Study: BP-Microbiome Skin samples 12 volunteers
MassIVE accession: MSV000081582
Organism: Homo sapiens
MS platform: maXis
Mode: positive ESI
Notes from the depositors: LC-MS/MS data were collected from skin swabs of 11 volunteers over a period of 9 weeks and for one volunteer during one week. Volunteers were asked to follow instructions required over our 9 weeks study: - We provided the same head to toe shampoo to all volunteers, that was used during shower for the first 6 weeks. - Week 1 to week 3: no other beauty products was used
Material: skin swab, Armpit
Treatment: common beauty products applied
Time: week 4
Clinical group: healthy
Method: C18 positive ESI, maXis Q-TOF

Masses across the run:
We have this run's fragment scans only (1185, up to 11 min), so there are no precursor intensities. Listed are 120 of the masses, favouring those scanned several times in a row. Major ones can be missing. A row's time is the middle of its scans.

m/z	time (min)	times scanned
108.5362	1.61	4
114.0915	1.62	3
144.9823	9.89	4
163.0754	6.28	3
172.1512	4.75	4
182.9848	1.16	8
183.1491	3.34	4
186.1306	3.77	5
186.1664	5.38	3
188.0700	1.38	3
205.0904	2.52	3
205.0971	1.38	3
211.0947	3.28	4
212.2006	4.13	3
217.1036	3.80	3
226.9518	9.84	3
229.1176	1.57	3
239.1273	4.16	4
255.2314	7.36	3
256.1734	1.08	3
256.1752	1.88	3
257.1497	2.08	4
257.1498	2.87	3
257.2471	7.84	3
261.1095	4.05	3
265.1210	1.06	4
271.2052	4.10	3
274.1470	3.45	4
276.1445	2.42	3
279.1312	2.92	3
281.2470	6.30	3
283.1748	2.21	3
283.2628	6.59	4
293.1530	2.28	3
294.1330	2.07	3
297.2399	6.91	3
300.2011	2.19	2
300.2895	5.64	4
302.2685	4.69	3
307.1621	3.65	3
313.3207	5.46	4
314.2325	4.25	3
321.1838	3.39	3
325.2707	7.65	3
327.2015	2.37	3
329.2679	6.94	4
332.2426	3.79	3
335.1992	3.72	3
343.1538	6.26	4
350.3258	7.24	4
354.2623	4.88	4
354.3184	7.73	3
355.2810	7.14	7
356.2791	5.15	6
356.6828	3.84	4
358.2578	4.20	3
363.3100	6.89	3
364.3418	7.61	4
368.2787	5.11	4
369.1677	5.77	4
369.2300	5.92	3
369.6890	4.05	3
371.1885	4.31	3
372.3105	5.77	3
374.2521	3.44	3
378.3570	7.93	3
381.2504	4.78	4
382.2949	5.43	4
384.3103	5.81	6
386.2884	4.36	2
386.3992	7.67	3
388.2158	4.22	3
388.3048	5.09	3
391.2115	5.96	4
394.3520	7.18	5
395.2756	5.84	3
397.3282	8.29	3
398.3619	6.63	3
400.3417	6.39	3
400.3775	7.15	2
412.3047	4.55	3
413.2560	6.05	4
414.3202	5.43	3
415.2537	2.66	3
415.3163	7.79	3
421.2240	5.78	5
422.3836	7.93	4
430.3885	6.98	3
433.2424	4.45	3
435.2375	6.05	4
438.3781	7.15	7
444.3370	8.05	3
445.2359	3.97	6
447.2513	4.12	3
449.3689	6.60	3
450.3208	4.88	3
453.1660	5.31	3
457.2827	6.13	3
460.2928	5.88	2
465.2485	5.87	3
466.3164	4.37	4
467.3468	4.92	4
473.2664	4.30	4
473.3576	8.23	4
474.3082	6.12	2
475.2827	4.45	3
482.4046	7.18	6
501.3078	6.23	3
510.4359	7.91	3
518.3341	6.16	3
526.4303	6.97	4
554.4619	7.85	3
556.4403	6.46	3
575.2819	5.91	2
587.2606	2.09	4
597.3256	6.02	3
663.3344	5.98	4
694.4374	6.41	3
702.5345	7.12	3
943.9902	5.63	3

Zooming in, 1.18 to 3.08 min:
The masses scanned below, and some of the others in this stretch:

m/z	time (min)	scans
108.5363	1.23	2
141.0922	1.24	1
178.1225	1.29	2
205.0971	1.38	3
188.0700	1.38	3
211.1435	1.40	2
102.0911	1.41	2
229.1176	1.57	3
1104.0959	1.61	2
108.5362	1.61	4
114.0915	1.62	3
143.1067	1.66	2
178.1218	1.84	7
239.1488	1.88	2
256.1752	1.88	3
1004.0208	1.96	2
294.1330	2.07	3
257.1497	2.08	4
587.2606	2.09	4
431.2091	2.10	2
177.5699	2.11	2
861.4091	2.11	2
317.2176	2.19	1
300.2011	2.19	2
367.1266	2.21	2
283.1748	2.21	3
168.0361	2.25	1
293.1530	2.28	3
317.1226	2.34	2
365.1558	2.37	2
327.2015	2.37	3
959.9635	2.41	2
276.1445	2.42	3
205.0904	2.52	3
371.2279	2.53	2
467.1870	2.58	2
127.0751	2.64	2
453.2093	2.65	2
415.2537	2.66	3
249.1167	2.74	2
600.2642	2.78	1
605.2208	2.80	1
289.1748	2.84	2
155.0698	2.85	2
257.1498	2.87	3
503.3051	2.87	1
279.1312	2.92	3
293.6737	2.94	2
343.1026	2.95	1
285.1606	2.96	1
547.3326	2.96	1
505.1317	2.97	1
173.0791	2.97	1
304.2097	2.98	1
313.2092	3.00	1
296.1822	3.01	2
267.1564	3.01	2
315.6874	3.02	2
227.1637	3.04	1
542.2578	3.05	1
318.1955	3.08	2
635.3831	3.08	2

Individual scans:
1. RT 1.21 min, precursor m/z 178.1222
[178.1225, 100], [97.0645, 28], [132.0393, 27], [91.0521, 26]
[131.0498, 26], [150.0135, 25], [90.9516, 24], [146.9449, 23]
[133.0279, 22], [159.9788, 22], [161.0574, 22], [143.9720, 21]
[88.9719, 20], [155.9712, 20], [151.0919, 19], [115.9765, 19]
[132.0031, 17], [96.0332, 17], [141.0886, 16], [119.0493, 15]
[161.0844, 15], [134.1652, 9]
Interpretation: Best ion formula, uncertain: C11H16NO+. Much of the strong signal is not assigned to this ion.

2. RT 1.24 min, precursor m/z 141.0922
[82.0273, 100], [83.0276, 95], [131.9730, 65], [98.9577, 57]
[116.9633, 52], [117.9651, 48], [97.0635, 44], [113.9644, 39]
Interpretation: Best ion formula, uncertain: C8H13O2+. A better scan would help confirm this. Much of the strong signal is not assigned to this ion.

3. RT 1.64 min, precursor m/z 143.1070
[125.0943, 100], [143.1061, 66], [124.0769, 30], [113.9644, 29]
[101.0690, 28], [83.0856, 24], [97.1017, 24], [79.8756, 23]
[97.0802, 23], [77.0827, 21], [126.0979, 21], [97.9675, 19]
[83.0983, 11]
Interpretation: Ion C8H15O2+, likely [M+H]+ of C8H14O2; structure open.

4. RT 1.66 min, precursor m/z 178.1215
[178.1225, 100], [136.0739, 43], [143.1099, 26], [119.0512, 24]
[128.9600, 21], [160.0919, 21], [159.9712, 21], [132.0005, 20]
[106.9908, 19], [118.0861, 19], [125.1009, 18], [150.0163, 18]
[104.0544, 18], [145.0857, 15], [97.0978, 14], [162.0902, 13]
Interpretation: Best ion formula, uncertain: C11H16NO+. A better scan would help confirm this. Much of the strong signal is not assigned to this ion.

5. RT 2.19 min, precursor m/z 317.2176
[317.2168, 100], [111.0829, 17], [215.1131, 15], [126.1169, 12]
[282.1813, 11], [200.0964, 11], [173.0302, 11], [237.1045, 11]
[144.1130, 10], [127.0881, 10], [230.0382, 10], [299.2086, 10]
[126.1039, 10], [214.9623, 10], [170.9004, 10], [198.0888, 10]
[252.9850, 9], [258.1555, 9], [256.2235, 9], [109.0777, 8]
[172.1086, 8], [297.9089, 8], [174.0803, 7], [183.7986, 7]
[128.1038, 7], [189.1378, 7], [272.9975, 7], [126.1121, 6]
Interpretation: Losses from the precursor: H2O to 299.2086, H2O + NH3 to 282.1813.

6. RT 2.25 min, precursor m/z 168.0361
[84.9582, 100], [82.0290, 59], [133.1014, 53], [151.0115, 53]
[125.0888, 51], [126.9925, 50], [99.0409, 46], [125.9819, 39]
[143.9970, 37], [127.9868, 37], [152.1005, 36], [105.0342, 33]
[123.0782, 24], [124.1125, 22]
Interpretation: Not annotated.

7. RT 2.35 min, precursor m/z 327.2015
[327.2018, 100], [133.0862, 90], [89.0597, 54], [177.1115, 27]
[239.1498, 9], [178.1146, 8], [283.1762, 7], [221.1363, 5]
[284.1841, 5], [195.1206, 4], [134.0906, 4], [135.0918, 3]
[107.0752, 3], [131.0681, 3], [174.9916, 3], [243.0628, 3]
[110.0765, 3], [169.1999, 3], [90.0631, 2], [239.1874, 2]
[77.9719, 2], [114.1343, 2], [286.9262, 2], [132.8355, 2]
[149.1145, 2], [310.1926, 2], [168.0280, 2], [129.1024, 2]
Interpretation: heptaethylene glycol, OCCOCCOCCOCCOCCOCCOCCO; C14H30O8, [M+H]+. No standard was run. Estimated probability 0.93. Likely class: Organooxygen compounds.
Peak assignments:
  327.2018: precursor
  283.1762: C12H27O7+ loss of C2H4O
  239.1498: C10H23O6+ from *OCCOCCOCCOCCOCCO
  221.1363: C10H21O5+ from *CCOCCOCCOCCOCCO
  177.1115: C8H17O4+ from *CCOCCOCCOCCO
  133.0862: C6H13O3+ from *CCOCCOCCO
  89.0597: C4H9O2+ from *CCOCCO
Candidates for C14H30O8 [M+H]+, with the chance of each:
  heptaethylene glycol, OCCOCCOCCOCCOCCOCCOCCO: 0.93
  none of these: 0.07

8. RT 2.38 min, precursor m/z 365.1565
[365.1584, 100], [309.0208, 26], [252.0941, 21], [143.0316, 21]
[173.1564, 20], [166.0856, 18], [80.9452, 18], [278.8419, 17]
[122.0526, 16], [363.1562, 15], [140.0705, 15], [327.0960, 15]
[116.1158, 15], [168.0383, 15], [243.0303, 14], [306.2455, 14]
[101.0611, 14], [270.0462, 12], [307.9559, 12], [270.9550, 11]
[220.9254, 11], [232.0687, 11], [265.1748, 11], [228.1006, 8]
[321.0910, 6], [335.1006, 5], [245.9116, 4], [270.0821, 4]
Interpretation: Appears at about the same time as scan 7, and together they fit one molecule, C14H30O8, as [M+H]+ there and [M+K]+ here. So this ion is probably C14H30KO8+.

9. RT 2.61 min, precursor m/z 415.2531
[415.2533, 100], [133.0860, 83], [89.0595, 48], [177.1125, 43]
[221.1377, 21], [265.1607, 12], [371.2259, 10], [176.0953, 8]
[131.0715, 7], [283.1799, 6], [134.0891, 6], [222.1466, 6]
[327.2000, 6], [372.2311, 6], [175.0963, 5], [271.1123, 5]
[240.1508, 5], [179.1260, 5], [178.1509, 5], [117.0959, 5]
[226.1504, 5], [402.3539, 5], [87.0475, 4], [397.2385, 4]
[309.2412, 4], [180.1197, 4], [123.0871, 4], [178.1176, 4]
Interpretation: Tentative: Nonaethylene glycol (C18H38O10, [M+H]+), OCCOCCOCCOCCOCCOCCOCCOCCOCCO, or a close isomer. Belongs to Organic oxygen compounds / Organooxygen compounds.
Peak assignments:
  415.2533: precursor
  371.2259: C16H35O9+ loss of C2H4O
  327.2000: C14H31O8+ loss of C4H8O2
  221.1377: C10H21O5+
  177.1125: C8H17O4+
  175.0963: C8H15O4+
  133.0860: C6H13O3+
  131.0715: C6H11O3+
  89.0595: C4H9O2+

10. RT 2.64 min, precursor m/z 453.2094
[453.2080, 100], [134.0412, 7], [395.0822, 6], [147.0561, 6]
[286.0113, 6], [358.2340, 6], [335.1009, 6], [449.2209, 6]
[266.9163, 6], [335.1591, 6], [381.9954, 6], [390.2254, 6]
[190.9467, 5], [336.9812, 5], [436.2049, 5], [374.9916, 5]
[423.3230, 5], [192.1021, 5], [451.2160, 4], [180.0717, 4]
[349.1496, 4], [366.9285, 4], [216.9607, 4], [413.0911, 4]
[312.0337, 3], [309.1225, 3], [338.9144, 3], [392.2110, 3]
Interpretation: Elutes with scan 9, and the two masses fit one molecule, C18H38O10, as [M+H]+ there and [M+K]+ here. The ion is then C18H38KO10+.

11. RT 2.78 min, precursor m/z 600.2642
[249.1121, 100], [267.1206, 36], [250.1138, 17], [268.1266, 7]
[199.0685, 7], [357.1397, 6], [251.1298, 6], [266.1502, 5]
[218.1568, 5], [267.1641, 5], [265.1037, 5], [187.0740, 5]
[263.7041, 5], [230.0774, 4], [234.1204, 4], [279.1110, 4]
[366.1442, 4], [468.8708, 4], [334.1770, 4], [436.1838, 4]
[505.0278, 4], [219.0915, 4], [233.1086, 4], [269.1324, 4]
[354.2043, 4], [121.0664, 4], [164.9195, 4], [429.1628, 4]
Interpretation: [M+NH4]+ of C28H38O13; probably Lyoniresinol 9'-glucoside, COc1cc(C2c3c(cc(OC)c(O)c3OC)CC(CO)C2COC2OC(CO)C(O)C(O)C2O)cc(OC)c1O or a near isomer. Estimated probability 0.77.
Peak assignments:
  436.1838: C18H30NO11+
  357.1397: C13H25O11+
  354.2043: C22H28NO3+
  269.1324: C21H17+
  267.1206: C14H19O5+
  249.1121: C14H17O4+
  187.0740: C12H11O2+

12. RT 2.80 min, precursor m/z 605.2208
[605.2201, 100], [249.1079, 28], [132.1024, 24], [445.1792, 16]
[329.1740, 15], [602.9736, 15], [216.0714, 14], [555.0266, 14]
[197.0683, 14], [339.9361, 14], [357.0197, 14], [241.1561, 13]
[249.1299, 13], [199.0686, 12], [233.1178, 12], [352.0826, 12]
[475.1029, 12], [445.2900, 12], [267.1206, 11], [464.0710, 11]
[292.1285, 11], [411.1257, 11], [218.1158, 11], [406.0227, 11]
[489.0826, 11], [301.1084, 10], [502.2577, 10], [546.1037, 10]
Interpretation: Comes out with scan 11, and together they fit one molecule, C28H38O13, as [M+NH4]+ there and [M+Na]+ here. The ion is then C28H38NaO13+.

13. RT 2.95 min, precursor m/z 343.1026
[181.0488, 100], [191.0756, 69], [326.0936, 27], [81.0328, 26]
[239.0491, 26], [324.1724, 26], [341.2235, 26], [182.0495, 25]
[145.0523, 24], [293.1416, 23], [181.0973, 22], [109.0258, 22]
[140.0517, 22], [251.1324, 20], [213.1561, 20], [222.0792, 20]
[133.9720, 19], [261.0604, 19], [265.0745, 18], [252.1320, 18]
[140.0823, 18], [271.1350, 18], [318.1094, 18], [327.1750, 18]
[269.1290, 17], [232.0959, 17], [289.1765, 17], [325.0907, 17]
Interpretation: Best ion formula, uncertain: C15H19O9+. A better scan would help confirm this. Much of the strong signal is not assigned to this ion.

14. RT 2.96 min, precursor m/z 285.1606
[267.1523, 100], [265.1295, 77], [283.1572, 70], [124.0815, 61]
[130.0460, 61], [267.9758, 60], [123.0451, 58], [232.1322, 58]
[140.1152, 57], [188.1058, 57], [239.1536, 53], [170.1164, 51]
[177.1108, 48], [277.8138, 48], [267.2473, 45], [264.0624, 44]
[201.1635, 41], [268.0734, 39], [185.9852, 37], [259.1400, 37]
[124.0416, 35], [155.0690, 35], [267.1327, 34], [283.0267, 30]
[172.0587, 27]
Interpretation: Best ion formula, uncertain: C17H21N2O2+. Much of the strong signal is not assigned to this ion.

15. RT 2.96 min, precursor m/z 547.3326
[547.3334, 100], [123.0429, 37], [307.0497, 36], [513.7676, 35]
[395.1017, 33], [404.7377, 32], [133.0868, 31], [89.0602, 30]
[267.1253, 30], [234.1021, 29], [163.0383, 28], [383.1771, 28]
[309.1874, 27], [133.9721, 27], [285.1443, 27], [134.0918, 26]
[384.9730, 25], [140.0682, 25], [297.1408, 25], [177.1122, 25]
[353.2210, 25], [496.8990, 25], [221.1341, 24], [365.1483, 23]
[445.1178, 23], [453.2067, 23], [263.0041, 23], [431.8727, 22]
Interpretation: Best ion formula, uncertain: C24H51O13+. A better scan would help confirm this. Much of the strong signal is not assigned to this ion.

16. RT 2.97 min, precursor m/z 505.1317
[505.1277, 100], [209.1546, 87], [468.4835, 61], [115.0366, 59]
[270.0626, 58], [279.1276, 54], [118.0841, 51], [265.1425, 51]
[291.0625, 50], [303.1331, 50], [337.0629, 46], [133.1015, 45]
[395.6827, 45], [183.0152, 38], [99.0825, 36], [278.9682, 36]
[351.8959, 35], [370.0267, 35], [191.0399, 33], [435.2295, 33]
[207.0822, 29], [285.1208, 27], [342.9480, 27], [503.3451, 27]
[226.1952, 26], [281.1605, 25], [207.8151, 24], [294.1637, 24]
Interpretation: Best ion formula, uncertain: C22H26NaO12+. This ion alone may not settle the call.

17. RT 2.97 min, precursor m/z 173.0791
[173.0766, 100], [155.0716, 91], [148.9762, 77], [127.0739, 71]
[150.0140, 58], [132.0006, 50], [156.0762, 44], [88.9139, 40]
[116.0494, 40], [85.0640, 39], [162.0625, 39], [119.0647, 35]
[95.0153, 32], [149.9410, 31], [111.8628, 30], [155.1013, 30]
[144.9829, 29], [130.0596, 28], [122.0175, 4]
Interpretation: Losses from the precursor: CH2O2 to 127.0739.

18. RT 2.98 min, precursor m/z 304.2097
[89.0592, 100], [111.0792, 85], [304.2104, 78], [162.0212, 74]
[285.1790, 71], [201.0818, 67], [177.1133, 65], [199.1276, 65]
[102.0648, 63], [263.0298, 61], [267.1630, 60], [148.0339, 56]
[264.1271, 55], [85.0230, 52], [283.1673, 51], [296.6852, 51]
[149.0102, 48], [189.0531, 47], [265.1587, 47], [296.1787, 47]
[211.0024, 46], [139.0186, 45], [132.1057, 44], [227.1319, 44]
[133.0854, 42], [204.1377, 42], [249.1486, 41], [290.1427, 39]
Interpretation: Small ions: 102.0648 C3H8N3O+, 89.0592 C4H9O2+.

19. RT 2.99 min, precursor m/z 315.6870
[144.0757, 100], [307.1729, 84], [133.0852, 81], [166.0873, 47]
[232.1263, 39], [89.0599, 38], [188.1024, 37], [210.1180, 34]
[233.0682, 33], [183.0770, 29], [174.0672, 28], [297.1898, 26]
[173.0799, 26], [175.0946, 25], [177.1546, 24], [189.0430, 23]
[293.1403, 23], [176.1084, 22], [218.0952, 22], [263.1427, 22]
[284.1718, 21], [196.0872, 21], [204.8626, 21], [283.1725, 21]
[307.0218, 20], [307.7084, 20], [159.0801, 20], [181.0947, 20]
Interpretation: Small ions: 89.0599 C4H9O2+.

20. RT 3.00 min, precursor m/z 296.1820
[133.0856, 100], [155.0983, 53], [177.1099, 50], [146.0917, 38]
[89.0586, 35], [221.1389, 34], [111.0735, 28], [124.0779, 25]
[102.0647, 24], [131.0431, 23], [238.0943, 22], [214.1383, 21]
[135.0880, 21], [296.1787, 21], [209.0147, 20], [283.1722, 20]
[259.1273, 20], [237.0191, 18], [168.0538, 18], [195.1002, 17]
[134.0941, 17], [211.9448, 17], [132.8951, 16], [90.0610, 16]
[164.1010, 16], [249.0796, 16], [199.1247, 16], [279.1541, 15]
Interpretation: Losses from the precursor: NH3 to 279.1541. Small ions: 102.0647 C3H8N3O+, 89.0586 C4H9O2+.

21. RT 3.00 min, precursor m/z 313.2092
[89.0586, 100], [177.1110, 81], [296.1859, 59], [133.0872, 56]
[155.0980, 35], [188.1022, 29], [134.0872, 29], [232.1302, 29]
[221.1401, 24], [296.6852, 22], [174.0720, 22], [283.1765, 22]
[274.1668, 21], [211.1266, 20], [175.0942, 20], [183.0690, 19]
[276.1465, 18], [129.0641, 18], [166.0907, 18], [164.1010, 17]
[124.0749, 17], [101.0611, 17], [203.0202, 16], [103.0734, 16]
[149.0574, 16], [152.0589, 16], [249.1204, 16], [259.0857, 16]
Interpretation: Small ions: 101.0611 C5H9O2+, 89.0586 C4H9O2+.

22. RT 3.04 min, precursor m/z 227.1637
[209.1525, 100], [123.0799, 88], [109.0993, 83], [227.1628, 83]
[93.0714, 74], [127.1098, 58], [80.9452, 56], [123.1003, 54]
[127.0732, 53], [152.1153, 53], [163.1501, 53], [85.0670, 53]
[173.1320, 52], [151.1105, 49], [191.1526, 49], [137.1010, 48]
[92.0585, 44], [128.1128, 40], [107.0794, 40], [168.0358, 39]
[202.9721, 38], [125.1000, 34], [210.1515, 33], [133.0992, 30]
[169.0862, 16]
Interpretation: Best ion formula, uncertain: C13H23O3+. Much of the strong signal is not assigned to this ion.

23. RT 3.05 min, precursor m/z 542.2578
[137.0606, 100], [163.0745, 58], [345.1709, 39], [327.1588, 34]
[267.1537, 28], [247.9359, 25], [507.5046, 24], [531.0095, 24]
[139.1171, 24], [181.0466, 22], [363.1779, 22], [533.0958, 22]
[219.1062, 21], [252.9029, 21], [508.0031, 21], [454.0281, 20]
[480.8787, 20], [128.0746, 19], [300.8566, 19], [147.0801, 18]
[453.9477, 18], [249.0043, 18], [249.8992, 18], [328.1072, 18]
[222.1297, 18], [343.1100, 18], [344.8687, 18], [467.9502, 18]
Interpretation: Ion formula C26H40NO11+; adduct and structure open. A better scan would help confirm this. Much of the strong signal is not assigned to this ion.

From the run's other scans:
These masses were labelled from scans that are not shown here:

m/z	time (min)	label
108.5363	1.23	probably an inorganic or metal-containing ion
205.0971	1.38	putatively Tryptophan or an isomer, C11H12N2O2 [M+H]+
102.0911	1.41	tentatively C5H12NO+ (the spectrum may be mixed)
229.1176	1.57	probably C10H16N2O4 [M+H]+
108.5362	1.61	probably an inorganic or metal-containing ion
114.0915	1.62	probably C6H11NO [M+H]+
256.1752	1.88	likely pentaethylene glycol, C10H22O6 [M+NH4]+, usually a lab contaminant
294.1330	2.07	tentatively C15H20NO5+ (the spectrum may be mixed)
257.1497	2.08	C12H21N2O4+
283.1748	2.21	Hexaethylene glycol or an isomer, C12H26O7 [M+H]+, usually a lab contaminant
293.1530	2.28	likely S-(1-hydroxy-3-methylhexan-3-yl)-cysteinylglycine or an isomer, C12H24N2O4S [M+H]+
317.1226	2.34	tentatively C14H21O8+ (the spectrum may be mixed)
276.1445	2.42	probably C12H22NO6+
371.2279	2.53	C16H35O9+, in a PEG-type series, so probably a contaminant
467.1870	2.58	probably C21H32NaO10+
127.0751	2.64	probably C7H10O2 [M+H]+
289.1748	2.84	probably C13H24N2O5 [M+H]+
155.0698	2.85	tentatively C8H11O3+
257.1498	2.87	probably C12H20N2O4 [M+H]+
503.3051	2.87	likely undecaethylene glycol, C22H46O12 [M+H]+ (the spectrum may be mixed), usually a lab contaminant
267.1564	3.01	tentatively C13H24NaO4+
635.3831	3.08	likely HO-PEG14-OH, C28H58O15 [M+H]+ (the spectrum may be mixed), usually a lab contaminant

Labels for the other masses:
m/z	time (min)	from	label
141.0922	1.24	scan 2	tentatively C8H13O2+ (the spectrum may be mixed)
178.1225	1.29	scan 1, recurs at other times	tentatively C11H16NO+ (the spectrum may be mixed) (perhaps background, or a peak's tail)
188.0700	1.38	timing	probably [M+H-NH3]+ of the molecule that gives 205.0971 (putatively Tryptophan or an isomer)
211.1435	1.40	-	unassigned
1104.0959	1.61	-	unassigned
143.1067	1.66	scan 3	probably C8H14O2 [M+H]+
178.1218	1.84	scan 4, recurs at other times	tentatively C11H16NO+ (the spectrum may be mixed) (perhaps background, or a peak's tail)
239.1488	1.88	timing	probably [M+H]+ of the molecule that gives 256.1752 (likely pentaethylene glycol), usually a lab contaminant
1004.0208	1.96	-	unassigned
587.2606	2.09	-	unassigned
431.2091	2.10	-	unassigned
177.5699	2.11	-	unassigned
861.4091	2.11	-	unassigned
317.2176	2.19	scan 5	unassigned
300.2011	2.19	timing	probably [M+NH4]+ of the molecule that gives 283.1748 (Hexaethylene glycol or an isomer), usually a lab contaminant
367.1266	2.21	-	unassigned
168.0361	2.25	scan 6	unassigned
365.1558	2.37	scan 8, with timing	probably [M+K]+ of the molecule that gives 327.2015 (heptaethylene glycol), usually a lab contaminant
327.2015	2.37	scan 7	heptaethylene glycol, C14H30O8 [M+H]+, usually a lab contaminant
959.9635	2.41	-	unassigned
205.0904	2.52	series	probably a PEG-type polymer or detergent, one of a series with steps of C2H4O
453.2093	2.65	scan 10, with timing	probably [M+K]+ of the molecule that gives 415.2537 (tentatively Nonaethylene glycol or an isomer), usually a lab contaminant
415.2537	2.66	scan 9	tentatively Nonaethylene glycol or an isomer, C18H38O10 [M+H]+, usually a lab contaminant
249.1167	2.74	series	probably a PEG-type polymer or detergent, one of a series with steps of C2H4O
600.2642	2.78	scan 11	likely Lyoniresinol 9'-glucoside or an isomer, C28H38O13 [M+NH4]+
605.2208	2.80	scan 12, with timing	probably [M+Na]+ of the molecule that gives 600.2642 (likely Lyoniresinol 9'-glucoside or an isomer)
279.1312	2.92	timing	probably [M+Na]+ of the molecule that gives 257.1498 (C12H20N2O4)
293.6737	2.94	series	probably a PEG-type polymer or detergent, one of a series with steps of C2H4O
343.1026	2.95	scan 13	tentatively C15H19O9+ (the spectrum may be mixed)
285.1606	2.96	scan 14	tentatively C17H21N2O2+ (the spectrum may be mixed)
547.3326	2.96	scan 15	tentatively C24H51O13+ (the spectrum may be mixed), in a PEG-type series, so probably a contaminant
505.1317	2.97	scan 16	tentatively C22H26NaO12+
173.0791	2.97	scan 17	unassigned
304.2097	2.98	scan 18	unassigned
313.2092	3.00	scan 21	unassigned
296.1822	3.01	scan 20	unassigned
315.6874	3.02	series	probably a PEG-type polymer or detergent, one of a series with steps of C2H4O
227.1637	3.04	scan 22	tentatively C13H23O3+ (the spectrum may be mixed)
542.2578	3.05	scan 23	probably C26H40NO11+ (the spectrum may be mixed)
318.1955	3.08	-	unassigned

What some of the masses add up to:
- At 1.38 min, 2 masses probably come from one molecule, putatively Tryptophan or an isomer (C11H12N2O2): 205.0971 [M+H]+ and 188.0700 [M+H-NH3]+.
- At 1.88 min, 2 masses probably come from one molecule, likely pentaethylene glycol (C10H22O6), usually a lab contaminant: 256.1752 [M+NH4]+ and 239.1488 [M+H]+.
- At 2.21 min, 2 masses probably come from one molecule, Hexaethylene glycol or an isomer (C12H26O7), usually a lab contaminant: 283.1748 [M+H]+ and 300.2011 [M+NH4]+.
- At 2.37 min, 2 masses probably come from one molecule, heptaethylene glycol (C14H30O8), usually a lab contaminant: 327.2015 [M+H]+ and 365.1558 [M+K]+.
- At 2.66 min, 2 masses probably come from one molecule, tentatively Nonaethylene glycol or an isomer (C18H38O10), usually a lab contaminant: 415.2537 [M+H]+ and 453.2093 [M+K]+.
- At 2.78 min, 2 masses probably come from one molecule, likely Lyoniresinol 9'-glucoside or an isomer (C28H38O13): 600.2642 [M+NH4]+ and 605.2208 [M+Na]+.
- At 2.87 min, 2 masses probably come from one molecule, C12H20N2O4: 257.1498 [M+H]+ and 279.1312 [M+Na]+.